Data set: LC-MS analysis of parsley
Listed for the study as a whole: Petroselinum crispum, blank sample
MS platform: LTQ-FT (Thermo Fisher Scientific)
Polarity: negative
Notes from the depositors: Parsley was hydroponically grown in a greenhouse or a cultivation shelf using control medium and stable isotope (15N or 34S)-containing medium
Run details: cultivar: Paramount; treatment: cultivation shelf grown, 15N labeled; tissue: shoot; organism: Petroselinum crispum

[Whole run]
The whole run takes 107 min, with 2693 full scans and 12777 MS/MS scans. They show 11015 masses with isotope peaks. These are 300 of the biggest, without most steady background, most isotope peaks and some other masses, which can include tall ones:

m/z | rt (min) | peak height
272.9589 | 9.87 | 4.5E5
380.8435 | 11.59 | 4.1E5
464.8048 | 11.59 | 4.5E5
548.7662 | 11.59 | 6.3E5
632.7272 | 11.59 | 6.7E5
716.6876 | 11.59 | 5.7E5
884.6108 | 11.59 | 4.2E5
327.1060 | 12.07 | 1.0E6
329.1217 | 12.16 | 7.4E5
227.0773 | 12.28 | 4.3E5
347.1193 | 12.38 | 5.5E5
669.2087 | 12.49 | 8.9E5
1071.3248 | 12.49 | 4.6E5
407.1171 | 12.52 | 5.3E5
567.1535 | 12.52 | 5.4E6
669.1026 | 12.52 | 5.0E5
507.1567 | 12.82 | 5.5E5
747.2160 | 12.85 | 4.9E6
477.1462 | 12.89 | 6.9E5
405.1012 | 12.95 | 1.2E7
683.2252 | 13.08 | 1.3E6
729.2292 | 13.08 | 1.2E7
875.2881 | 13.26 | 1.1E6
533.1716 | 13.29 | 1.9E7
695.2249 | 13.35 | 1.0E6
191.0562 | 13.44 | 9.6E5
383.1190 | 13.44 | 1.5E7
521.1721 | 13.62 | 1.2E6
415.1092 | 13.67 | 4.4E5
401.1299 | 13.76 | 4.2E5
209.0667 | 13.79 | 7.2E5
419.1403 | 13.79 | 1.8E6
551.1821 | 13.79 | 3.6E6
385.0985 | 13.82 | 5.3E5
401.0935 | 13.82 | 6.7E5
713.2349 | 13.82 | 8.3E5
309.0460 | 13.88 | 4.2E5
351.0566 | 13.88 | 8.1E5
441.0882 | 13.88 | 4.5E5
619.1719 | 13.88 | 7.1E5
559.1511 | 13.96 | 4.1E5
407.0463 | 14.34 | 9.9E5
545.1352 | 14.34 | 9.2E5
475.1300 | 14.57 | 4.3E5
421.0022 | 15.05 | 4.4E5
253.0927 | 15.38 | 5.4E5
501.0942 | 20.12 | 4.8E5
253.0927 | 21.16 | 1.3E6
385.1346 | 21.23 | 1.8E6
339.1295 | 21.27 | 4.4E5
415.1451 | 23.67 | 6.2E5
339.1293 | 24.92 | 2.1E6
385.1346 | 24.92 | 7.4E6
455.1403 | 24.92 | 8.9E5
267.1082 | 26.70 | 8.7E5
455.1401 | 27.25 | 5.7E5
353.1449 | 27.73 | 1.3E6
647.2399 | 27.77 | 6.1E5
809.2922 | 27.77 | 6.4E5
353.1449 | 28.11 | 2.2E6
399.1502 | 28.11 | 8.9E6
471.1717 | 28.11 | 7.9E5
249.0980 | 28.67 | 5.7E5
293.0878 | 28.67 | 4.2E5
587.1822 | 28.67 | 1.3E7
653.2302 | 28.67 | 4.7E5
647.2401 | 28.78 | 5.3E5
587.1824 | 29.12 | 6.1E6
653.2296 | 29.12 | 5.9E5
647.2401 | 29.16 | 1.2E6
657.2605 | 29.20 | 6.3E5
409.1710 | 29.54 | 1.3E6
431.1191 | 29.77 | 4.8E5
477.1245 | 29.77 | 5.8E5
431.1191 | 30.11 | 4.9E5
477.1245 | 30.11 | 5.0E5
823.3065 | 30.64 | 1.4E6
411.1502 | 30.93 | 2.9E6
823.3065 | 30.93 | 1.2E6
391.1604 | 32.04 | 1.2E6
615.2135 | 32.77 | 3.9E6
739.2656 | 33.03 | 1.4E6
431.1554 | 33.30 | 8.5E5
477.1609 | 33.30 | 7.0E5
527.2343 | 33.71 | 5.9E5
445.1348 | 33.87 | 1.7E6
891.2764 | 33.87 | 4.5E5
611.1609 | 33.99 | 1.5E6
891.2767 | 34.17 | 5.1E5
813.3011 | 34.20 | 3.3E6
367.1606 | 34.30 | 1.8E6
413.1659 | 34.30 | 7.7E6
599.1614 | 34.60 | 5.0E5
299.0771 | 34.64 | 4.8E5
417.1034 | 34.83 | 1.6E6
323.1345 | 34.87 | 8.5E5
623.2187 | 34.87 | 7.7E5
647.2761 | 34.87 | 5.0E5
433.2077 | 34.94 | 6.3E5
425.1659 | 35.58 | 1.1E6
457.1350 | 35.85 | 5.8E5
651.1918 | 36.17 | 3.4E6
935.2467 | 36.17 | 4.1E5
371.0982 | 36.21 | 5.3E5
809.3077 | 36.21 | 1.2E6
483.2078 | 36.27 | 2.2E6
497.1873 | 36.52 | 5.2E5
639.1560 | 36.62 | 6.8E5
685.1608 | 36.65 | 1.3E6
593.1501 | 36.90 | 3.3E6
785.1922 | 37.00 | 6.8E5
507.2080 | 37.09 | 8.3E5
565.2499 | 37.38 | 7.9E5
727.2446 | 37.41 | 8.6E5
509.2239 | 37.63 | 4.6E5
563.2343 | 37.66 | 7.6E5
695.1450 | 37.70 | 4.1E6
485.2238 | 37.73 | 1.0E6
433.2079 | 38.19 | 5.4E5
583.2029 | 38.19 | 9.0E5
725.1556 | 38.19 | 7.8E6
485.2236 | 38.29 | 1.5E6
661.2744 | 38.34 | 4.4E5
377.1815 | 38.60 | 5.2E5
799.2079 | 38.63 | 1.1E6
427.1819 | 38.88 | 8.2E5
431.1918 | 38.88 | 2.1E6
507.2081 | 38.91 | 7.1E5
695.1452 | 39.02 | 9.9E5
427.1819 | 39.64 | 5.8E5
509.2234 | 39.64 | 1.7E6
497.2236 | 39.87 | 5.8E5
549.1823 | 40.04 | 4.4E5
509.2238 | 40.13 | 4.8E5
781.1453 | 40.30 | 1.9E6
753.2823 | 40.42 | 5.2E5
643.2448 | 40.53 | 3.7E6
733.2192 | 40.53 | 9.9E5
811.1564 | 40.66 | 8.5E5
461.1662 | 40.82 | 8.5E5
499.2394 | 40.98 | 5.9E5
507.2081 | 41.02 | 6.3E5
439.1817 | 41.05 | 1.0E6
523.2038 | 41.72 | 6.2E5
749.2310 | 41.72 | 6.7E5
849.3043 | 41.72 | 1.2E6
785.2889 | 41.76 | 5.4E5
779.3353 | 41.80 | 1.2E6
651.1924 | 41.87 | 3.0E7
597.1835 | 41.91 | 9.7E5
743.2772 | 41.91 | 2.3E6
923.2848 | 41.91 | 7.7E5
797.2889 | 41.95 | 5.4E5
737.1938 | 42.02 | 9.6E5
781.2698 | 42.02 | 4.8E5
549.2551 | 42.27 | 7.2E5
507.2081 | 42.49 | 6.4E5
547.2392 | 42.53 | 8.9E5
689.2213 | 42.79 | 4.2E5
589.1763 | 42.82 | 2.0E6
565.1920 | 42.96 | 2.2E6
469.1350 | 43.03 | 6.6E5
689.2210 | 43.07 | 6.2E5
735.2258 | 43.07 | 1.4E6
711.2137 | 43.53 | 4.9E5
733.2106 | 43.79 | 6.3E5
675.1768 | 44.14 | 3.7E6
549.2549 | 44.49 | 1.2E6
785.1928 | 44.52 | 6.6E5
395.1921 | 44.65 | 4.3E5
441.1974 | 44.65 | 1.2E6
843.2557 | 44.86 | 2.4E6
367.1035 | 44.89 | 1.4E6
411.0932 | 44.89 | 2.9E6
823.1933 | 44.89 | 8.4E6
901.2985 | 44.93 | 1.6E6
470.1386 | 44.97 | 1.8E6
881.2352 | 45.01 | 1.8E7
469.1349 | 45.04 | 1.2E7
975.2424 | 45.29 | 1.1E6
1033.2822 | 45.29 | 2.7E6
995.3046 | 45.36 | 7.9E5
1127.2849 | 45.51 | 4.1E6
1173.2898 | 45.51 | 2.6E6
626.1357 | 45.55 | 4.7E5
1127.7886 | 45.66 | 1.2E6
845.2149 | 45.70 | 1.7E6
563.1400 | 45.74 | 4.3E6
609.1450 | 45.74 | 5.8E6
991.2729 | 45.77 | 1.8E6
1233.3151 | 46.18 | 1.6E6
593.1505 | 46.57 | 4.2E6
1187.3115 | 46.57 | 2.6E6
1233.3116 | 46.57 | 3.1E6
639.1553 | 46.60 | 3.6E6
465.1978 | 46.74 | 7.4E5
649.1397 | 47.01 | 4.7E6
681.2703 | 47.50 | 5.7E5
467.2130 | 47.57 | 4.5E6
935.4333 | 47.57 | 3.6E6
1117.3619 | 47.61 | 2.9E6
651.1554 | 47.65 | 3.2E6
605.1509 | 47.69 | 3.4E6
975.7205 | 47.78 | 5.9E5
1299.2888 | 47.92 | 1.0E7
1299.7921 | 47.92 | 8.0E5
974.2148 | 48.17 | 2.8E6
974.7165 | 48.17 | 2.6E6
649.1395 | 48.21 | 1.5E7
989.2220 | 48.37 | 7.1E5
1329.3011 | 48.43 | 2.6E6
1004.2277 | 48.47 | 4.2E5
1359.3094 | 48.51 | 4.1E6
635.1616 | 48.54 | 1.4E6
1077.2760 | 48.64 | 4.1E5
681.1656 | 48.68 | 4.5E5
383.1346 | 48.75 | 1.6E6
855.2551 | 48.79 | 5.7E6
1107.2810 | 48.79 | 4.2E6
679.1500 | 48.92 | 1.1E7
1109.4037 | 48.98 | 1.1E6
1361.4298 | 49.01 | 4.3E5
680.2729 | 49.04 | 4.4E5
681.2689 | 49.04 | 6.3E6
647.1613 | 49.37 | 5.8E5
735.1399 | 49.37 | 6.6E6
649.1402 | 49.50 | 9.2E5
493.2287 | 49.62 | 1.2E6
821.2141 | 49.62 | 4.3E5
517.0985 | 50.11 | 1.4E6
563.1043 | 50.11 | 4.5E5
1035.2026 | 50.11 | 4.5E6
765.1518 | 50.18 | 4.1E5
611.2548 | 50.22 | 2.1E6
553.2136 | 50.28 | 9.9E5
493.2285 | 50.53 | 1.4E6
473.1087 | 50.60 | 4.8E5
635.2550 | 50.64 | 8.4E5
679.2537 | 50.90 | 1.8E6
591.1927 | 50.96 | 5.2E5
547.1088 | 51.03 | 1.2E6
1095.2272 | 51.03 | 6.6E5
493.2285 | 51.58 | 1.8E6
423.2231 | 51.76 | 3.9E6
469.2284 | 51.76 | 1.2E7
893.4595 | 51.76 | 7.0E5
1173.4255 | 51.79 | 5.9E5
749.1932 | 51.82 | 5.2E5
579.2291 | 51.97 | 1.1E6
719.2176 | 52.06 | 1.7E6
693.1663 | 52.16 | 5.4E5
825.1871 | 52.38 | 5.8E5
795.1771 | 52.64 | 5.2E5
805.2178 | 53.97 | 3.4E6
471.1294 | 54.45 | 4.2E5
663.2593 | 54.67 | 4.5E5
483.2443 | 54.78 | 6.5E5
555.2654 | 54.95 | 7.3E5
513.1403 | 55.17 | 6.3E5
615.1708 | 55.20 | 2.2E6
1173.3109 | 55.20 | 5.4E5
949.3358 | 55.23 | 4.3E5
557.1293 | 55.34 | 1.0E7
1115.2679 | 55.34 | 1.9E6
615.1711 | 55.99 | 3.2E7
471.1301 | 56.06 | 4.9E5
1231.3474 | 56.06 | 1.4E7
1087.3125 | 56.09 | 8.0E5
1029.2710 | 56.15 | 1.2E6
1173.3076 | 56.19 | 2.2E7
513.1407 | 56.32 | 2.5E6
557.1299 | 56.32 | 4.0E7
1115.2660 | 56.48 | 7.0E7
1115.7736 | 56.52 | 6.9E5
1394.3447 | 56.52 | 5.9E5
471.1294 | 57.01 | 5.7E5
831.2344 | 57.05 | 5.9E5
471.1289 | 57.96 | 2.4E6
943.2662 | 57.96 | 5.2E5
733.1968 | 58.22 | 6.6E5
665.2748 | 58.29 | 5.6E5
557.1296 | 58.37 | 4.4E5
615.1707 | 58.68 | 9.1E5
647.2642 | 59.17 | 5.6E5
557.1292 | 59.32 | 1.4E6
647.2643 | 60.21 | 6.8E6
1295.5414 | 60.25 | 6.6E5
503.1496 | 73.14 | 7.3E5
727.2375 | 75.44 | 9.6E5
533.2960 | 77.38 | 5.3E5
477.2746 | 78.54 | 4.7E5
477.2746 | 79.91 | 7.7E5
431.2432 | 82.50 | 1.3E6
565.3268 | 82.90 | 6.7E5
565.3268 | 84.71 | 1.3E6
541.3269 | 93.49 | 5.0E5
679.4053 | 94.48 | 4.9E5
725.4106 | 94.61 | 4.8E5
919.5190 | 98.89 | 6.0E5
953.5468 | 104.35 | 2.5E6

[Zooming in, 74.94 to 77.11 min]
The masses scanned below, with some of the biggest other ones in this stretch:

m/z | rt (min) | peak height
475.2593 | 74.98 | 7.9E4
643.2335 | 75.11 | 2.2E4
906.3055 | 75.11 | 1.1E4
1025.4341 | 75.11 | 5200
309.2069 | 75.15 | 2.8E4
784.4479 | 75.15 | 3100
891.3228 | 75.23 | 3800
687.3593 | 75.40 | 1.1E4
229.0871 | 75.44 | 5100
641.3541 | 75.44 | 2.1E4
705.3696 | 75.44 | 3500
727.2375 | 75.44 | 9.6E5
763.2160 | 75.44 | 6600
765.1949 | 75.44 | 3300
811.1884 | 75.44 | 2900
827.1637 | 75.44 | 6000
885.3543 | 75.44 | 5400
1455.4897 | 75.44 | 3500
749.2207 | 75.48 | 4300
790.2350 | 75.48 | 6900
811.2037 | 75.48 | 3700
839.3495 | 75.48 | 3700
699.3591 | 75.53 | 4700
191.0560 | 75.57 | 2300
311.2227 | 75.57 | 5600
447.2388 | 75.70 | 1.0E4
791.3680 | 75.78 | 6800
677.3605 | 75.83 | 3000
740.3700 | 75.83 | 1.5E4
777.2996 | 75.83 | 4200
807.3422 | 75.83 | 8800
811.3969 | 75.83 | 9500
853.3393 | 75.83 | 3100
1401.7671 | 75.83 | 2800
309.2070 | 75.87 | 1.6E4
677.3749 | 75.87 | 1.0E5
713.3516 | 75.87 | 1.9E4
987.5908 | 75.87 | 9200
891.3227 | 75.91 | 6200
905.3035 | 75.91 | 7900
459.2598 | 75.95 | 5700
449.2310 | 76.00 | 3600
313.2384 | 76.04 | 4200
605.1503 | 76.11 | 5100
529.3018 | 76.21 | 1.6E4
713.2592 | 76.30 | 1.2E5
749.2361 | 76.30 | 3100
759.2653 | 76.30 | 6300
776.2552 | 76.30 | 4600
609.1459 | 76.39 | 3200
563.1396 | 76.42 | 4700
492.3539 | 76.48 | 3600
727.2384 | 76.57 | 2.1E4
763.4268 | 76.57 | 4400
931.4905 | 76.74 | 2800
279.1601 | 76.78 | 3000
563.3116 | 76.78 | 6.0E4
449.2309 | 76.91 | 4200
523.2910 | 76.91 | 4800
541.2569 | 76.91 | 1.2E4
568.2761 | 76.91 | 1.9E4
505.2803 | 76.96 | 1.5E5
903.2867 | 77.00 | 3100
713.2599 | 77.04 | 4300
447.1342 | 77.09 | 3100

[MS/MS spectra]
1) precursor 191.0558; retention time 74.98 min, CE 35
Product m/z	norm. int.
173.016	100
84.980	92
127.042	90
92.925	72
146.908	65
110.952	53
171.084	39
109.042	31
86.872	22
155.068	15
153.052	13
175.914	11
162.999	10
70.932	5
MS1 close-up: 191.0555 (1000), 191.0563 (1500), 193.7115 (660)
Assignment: Tentative composition C7H11O6-. Some main peaks are unassigned, so the spectrum may be mixed.

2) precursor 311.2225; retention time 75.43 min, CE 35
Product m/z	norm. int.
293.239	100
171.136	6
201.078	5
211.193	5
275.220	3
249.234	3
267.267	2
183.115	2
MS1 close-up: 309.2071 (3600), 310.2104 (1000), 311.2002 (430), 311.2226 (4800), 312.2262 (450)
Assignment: Tentative composition C18H31O4-. This scan alone may not settle the call. Some main peaks are unassigned, so the spectrum may be mixed.

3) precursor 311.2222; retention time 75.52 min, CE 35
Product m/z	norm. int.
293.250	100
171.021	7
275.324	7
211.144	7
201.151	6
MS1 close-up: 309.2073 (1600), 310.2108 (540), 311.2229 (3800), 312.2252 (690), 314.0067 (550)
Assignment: Tentative composition C18H31O4-. Some main peaks are unassigned, so the spectrum may be mixed.

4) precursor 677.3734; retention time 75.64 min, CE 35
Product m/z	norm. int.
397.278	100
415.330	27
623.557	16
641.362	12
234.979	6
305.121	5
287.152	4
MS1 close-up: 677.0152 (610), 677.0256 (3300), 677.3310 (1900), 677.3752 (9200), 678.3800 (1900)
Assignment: Tentative formulas, best first: C27H58N4O13P-, score 0.44.

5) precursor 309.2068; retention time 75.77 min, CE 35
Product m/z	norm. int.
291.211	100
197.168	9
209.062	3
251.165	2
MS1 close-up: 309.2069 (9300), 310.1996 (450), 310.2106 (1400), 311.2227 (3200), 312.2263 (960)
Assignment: Composition C18H29O4-; not identified further. This scan alone may not settle the call. Some main peaks are unassigned, so the spectrum may be mixed.

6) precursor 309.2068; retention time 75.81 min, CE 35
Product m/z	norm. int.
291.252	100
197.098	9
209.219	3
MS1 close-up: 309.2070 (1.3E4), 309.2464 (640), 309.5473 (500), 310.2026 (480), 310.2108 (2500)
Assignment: Composition C18H29O4-; not identified further. This scan alone may not settle the call. Some main peaks are unassigned, so the spectrum may be mixed.

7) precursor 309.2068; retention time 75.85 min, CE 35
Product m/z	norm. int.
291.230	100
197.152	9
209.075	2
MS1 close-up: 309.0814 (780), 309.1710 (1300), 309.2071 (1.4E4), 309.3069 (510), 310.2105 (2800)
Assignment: Composition C18H29O4-; not identified further. This scan alone may not settle the call. Some main peaks are unassigned, so the spectrum may be mixed.

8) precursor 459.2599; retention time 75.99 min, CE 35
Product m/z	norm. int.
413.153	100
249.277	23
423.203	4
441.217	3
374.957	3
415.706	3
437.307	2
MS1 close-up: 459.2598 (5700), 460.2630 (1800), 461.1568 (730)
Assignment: Tentative composition C23H39O9-. Some main peaks are unassigned, so the spectrum may be mixed.

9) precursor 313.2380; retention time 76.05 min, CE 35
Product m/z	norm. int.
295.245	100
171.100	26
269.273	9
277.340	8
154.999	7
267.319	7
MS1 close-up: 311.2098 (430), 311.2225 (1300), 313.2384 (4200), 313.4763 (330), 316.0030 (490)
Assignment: Tentative composition C18H33O4-. This scan alone may not settle the call. Some main peaks are unassigned, so the spectrum may be mixed.

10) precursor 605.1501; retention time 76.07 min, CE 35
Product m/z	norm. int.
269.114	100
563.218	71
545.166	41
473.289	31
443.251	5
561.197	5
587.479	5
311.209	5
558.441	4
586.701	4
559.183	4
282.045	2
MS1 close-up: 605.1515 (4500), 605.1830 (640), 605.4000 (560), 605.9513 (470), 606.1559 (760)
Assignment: Composition C28H29O15-; not identified further. This scan alone may not settle the call. Some main peaks are unassigned, so the spectrum may be mixed.

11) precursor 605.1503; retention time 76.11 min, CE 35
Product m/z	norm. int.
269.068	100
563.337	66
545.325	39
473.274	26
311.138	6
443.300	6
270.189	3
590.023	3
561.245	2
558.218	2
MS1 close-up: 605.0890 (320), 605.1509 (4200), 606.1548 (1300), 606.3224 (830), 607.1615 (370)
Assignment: Composition C28H29O15-; not identified further. Some main peaks are unassigned, so the spectrum may be mixed.

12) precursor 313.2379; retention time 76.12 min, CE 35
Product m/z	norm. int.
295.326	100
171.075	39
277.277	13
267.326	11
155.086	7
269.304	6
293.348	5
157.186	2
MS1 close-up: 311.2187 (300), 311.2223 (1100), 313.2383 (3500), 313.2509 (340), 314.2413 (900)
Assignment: Tentative composition C18H33O4-. This scan alone may not settle the call. Some main peaks are unassigned, so the spectrum may be mixed.

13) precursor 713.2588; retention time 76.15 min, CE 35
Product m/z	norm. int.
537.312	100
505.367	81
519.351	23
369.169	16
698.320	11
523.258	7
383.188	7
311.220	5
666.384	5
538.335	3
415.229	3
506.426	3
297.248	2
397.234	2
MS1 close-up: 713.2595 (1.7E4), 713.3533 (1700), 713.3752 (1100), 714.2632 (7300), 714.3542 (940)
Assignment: Composition C40H41O12-; not identified further. This scan alone may not settle the call. Some main peaks are unassigned, so the spectrum may be mixed.

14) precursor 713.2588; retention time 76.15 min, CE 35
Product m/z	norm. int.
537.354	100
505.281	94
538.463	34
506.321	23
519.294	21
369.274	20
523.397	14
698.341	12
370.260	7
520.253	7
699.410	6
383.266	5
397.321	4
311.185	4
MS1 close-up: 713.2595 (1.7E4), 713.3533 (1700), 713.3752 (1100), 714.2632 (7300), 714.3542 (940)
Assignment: Composition C40H41O12-; not identified further. This scan alone may not settle the call. Some main peaks are unassigned, so the spectrum may be mixed.

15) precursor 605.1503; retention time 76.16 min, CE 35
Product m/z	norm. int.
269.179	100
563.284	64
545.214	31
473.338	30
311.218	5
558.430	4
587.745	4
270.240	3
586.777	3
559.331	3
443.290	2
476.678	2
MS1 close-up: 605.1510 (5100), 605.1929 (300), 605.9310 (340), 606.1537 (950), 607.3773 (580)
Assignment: Composition C28H29O15-; not identified further. This scan alone may not settle the call. Some main peaks are unassigned, so the spectrum may be mixed.

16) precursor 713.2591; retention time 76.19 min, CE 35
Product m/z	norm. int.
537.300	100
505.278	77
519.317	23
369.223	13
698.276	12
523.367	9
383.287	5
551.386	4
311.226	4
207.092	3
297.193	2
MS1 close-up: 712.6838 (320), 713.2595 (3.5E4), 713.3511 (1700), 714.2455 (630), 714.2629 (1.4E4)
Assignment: Composition C40H41O12-; not identified further. This scan alone may not settle the call.

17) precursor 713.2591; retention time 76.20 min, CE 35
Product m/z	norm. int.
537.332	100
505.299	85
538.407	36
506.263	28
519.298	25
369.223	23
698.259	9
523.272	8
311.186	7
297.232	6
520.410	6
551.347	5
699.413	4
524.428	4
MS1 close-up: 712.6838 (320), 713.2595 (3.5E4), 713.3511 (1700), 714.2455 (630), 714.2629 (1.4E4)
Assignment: Composition C40H41O12-; not identified further. This scan alone may not settle the call. Some main peaks are unassigned, so the spectrum may be mixed.

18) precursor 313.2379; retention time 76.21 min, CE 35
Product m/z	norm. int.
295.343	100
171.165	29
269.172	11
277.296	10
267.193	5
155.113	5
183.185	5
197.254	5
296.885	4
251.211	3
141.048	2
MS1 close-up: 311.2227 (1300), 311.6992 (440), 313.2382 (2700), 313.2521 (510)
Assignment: Tentative composition C18H33O4-. This scan alone may not settle the call. Some main peaks are unassigned, so the spectrum may be mixed.

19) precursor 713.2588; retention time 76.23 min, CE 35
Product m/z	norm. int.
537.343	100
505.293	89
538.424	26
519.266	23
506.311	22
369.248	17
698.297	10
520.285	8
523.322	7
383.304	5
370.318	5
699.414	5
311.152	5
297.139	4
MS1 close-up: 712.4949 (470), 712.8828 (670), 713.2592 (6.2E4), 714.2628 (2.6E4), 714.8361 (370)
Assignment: Composition C40H41O12-; not identified further. This scan alone may not settle the call. Some main peaks are unassigned, so the spectrum may be mixed.

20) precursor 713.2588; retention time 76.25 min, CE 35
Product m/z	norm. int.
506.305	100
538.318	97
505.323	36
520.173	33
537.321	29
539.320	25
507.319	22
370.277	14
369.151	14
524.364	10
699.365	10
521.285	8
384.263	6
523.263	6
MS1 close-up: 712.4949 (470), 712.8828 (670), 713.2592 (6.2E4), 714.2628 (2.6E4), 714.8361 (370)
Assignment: Composition C40H41O12-; not identified further. This scan alone may not settle the call. Some main peaks are unassigned, so the spectrum may be mixed.

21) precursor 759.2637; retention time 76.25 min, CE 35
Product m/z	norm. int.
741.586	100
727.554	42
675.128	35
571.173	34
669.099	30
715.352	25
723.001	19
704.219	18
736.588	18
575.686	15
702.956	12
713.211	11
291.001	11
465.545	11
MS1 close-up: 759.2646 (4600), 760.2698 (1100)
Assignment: Appears at about the same time as scan 13, and the two masses fit one molecule, C40H42O12, as [M-H]- there and [M+HCOO]- here. So this ion is probably C41H43O14-.

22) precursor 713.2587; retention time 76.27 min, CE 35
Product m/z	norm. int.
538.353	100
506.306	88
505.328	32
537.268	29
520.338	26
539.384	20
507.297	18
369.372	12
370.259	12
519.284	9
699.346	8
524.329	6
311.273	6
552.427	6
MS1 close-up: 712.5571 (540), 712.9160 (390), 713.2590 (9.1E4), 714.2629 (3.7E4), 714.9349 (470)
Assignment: Composition C40H41O12-; not identified further. This scan alone may not settle the call. Some main peaks are unassigned, so the spectrum may be mixed.

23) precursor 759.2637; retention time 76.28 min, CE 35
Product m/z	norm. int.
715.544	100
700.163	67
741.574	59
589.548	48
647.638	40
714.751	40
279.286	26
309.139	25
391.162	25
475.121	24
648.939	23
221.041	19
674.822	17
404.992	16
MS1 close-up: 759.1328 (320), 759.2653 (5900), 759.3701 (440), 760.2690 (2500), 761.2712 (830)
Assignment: Appears at about the same time as scan 13, and the two masses fit one molecule, C40H42O12, as [M-H]- there and [M+HCOO]- here. The ion is then C41H43O14-.

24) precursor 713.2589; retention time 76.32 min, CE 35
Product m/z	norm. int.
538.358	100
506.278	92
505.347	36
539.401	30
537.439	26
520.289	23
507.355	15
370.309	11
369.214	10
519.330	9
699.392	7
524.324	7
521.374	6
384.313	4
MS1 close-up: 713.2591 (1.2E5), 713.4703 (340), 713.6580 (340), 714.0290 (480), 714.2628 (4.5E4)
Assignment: Composition C40H41O12-; not identified further. This scan alone may not settle the call. Some main peaks are unassigned, so the spectrum may be mixed.

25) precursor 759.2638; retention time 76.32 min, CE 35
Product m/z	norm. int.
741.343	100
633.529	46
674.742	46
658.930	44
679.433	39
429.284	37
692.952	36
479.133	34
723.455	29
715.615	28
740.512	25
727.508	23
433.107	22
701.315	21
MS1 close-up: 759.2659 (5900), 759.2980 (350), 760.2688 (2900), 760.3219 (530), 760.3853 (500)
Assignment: Comes out with scan 13, and the two masses fit one molecule, C40H42O12, as [M-H]- there and [M+HCOO]- here. The ion is then C41H43O14-.

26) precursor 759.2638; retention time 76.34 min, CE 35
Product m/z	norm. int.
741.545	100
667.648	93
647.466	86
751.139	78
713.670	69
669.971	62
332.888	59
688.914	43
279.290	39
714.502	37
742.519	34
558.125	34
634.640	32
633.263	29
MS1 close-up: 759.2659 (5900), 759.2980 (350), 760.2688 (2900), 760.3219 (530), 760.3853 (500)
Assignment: Comes out with scan 13, and the two masses fit one molecule, C40H42O12, as [M-H]- there and [M+HCOO]- here. That would make the ion C41H43O14-.

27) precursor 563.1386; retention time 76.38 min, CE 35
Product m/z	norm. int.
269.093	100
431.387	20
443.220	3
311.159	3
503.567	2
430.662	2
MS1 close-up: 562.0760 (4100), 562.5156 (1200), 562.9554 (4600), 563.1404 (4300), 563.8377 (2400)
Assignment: Tentative composition C26H27O14-. This ion alone may not settle the call. Some main peaks are unassigned, so the spectrum may be mixed. The spectrum may be mixed.

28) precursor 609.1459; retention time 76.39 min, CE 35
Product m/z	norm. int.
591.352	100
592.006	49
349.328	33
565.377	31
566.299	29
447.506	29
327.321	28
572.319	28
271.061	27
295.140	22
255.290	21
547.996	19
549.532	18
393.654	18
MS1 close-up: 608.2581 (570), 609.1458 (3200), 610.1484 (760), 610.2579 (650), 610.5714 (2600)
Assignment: Tentative composition C27H29O16-. Some main peaks are unassigned, so the spectrum may be mixed.

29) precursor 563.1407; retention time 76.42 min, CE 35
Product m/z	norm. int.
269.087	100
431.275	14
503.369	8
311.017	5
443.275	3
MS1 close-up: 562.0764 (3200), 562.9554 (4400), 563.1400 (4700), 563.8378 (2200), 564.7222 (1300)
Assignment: Tentative composition C26H27O14-. This ion alone may not settle the call. Confidence 0.78. The spectrum may be mixed.

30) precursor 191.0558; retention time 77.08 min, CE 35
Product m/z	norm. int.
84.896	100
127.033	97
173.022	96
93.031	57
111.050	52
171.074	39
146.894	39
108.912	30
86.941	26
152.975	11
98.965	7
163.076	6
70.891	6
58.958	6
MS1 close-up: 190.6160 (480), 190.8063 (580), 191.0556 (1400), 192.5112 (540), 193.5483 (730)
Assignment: Ion C7H11O6-, likely [M-H]- of C7H12O6; structure open. Some main peaks are unassigned, so the spectrum may be mixed.

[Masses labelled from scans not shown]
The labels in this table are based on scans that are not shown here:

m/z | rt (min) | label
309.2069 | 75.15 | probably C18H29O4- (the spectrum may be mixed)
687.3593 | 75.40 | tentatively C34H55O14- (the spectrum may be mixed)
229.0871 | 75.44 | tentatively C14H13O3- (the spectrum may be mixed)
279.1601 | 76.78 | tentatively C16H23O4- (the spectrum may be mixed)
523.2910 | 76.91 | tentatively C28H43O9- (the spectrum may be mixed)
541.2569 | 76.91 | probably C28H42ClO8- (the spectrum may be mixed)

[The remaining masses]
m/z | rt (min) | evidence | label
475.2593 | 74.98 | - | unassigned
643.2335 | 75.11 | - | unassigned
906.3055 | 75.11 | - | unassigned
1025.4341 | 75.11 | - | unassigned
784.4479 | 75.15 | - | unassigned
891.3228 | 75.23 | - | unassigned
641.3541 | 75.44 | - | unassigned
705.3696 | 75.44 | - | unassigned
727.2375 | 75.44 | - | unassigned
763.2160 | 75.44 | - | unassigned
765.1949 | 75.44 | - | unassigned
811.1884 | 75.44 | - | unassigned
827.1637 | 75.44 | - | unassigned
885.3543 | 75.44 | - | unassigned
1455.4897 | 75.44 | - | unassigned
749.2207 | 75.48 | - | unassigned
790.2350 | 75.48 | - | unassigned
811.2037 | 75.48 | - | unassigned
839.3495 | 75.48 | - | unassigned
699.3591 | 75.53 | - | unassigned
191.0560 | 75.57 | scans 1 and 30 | probably C7H12O6 [M-H]- (the spectrum may be mixed)
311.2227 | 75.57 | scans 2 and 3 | tentatively C18H31O4- (the spectrum may be mixed)
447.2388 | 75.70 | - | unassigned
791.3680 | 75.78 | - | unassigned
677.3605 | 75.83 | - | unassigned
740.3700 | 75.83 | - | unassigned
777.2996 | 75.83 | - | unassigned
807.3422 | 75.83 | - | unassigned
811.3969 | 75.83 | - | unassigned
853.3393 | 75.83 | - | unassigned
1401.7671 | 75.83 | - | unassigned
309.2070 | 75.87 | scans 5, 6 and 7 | probably C18H29O4- (the spectrum may be mixed)
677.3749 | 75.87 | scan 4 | unassigned
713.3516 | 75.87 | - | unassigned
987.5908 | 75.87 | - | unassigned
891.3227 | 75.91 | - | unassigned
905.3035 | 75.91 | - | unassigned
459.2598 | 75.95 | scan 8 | tentatively C23H39O9- (the spectrum may be mixed)
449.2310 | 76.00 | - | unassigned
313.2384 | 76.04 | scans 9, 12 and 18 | tentatively C18H33O4- (the spectrum may be mixed)
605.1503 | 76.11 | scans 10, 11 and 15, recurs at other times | probably C28H29O15- (the spectrum may be mixed) (perhaps background, or a peak's tail)
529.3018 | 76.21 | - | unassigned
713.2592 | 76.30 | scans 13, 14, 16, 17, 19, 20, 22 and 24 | probably C40H41O12- (the spectrum may be mixed), which with 759.2653, 749.2361 and 776.2552 fits [M-H]- of C40H42O12
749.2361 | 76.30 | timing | probably [M+Cl]- of the molecule that gives 713.2592 (C40H42O12)
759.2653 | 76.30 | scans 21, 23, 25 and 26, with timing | probably [M+HCOO]- of the molecule that gives 713.2592 (C40H42O12)
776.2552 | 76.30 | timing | probably [M+NO3]- of the molecule that gives 713.2592 (C40H42O12)
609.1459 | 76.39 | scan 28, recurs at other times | tentatively C27H29O16- (the spectrum may be mixed) (perhaps background, or a peak's tail)
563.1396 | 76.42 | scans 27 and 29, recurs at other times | tentatively C26H27O14- (the spectrum may be mixed) (perhaps background, or a peak's tail)
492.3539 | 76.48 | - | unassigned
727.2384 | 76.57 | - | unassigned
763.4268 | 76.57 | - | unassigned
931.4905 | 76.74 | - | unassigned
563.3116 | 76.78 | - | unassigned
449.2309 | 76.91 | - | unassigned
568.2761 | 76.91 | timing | probably [M+NO3]- of the molecule that gives 541.2569 (C28H42O8)
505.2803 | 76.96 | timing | probably [M-H]- of the molecule that gives 541.2569 (C28H42O8)
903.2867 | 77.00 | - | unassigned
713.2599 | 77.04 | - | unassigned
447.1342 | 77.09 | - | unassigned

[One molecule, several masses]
- At 76.30 min, 4 masses probably come from one molecule, C40H42O12: 713.2592 [M-H]-, 759.2653 [M+HCOO]-, 749.2361 [M+Cl]- and 776.2552 [M+NO3]-.
- At 76.91 min, 3 masses probably come from one molecule, C28H42O8: 541.2569 [M+Cl]-, 505.2803 [M-H]- and 568.2761 [M+NO3]-.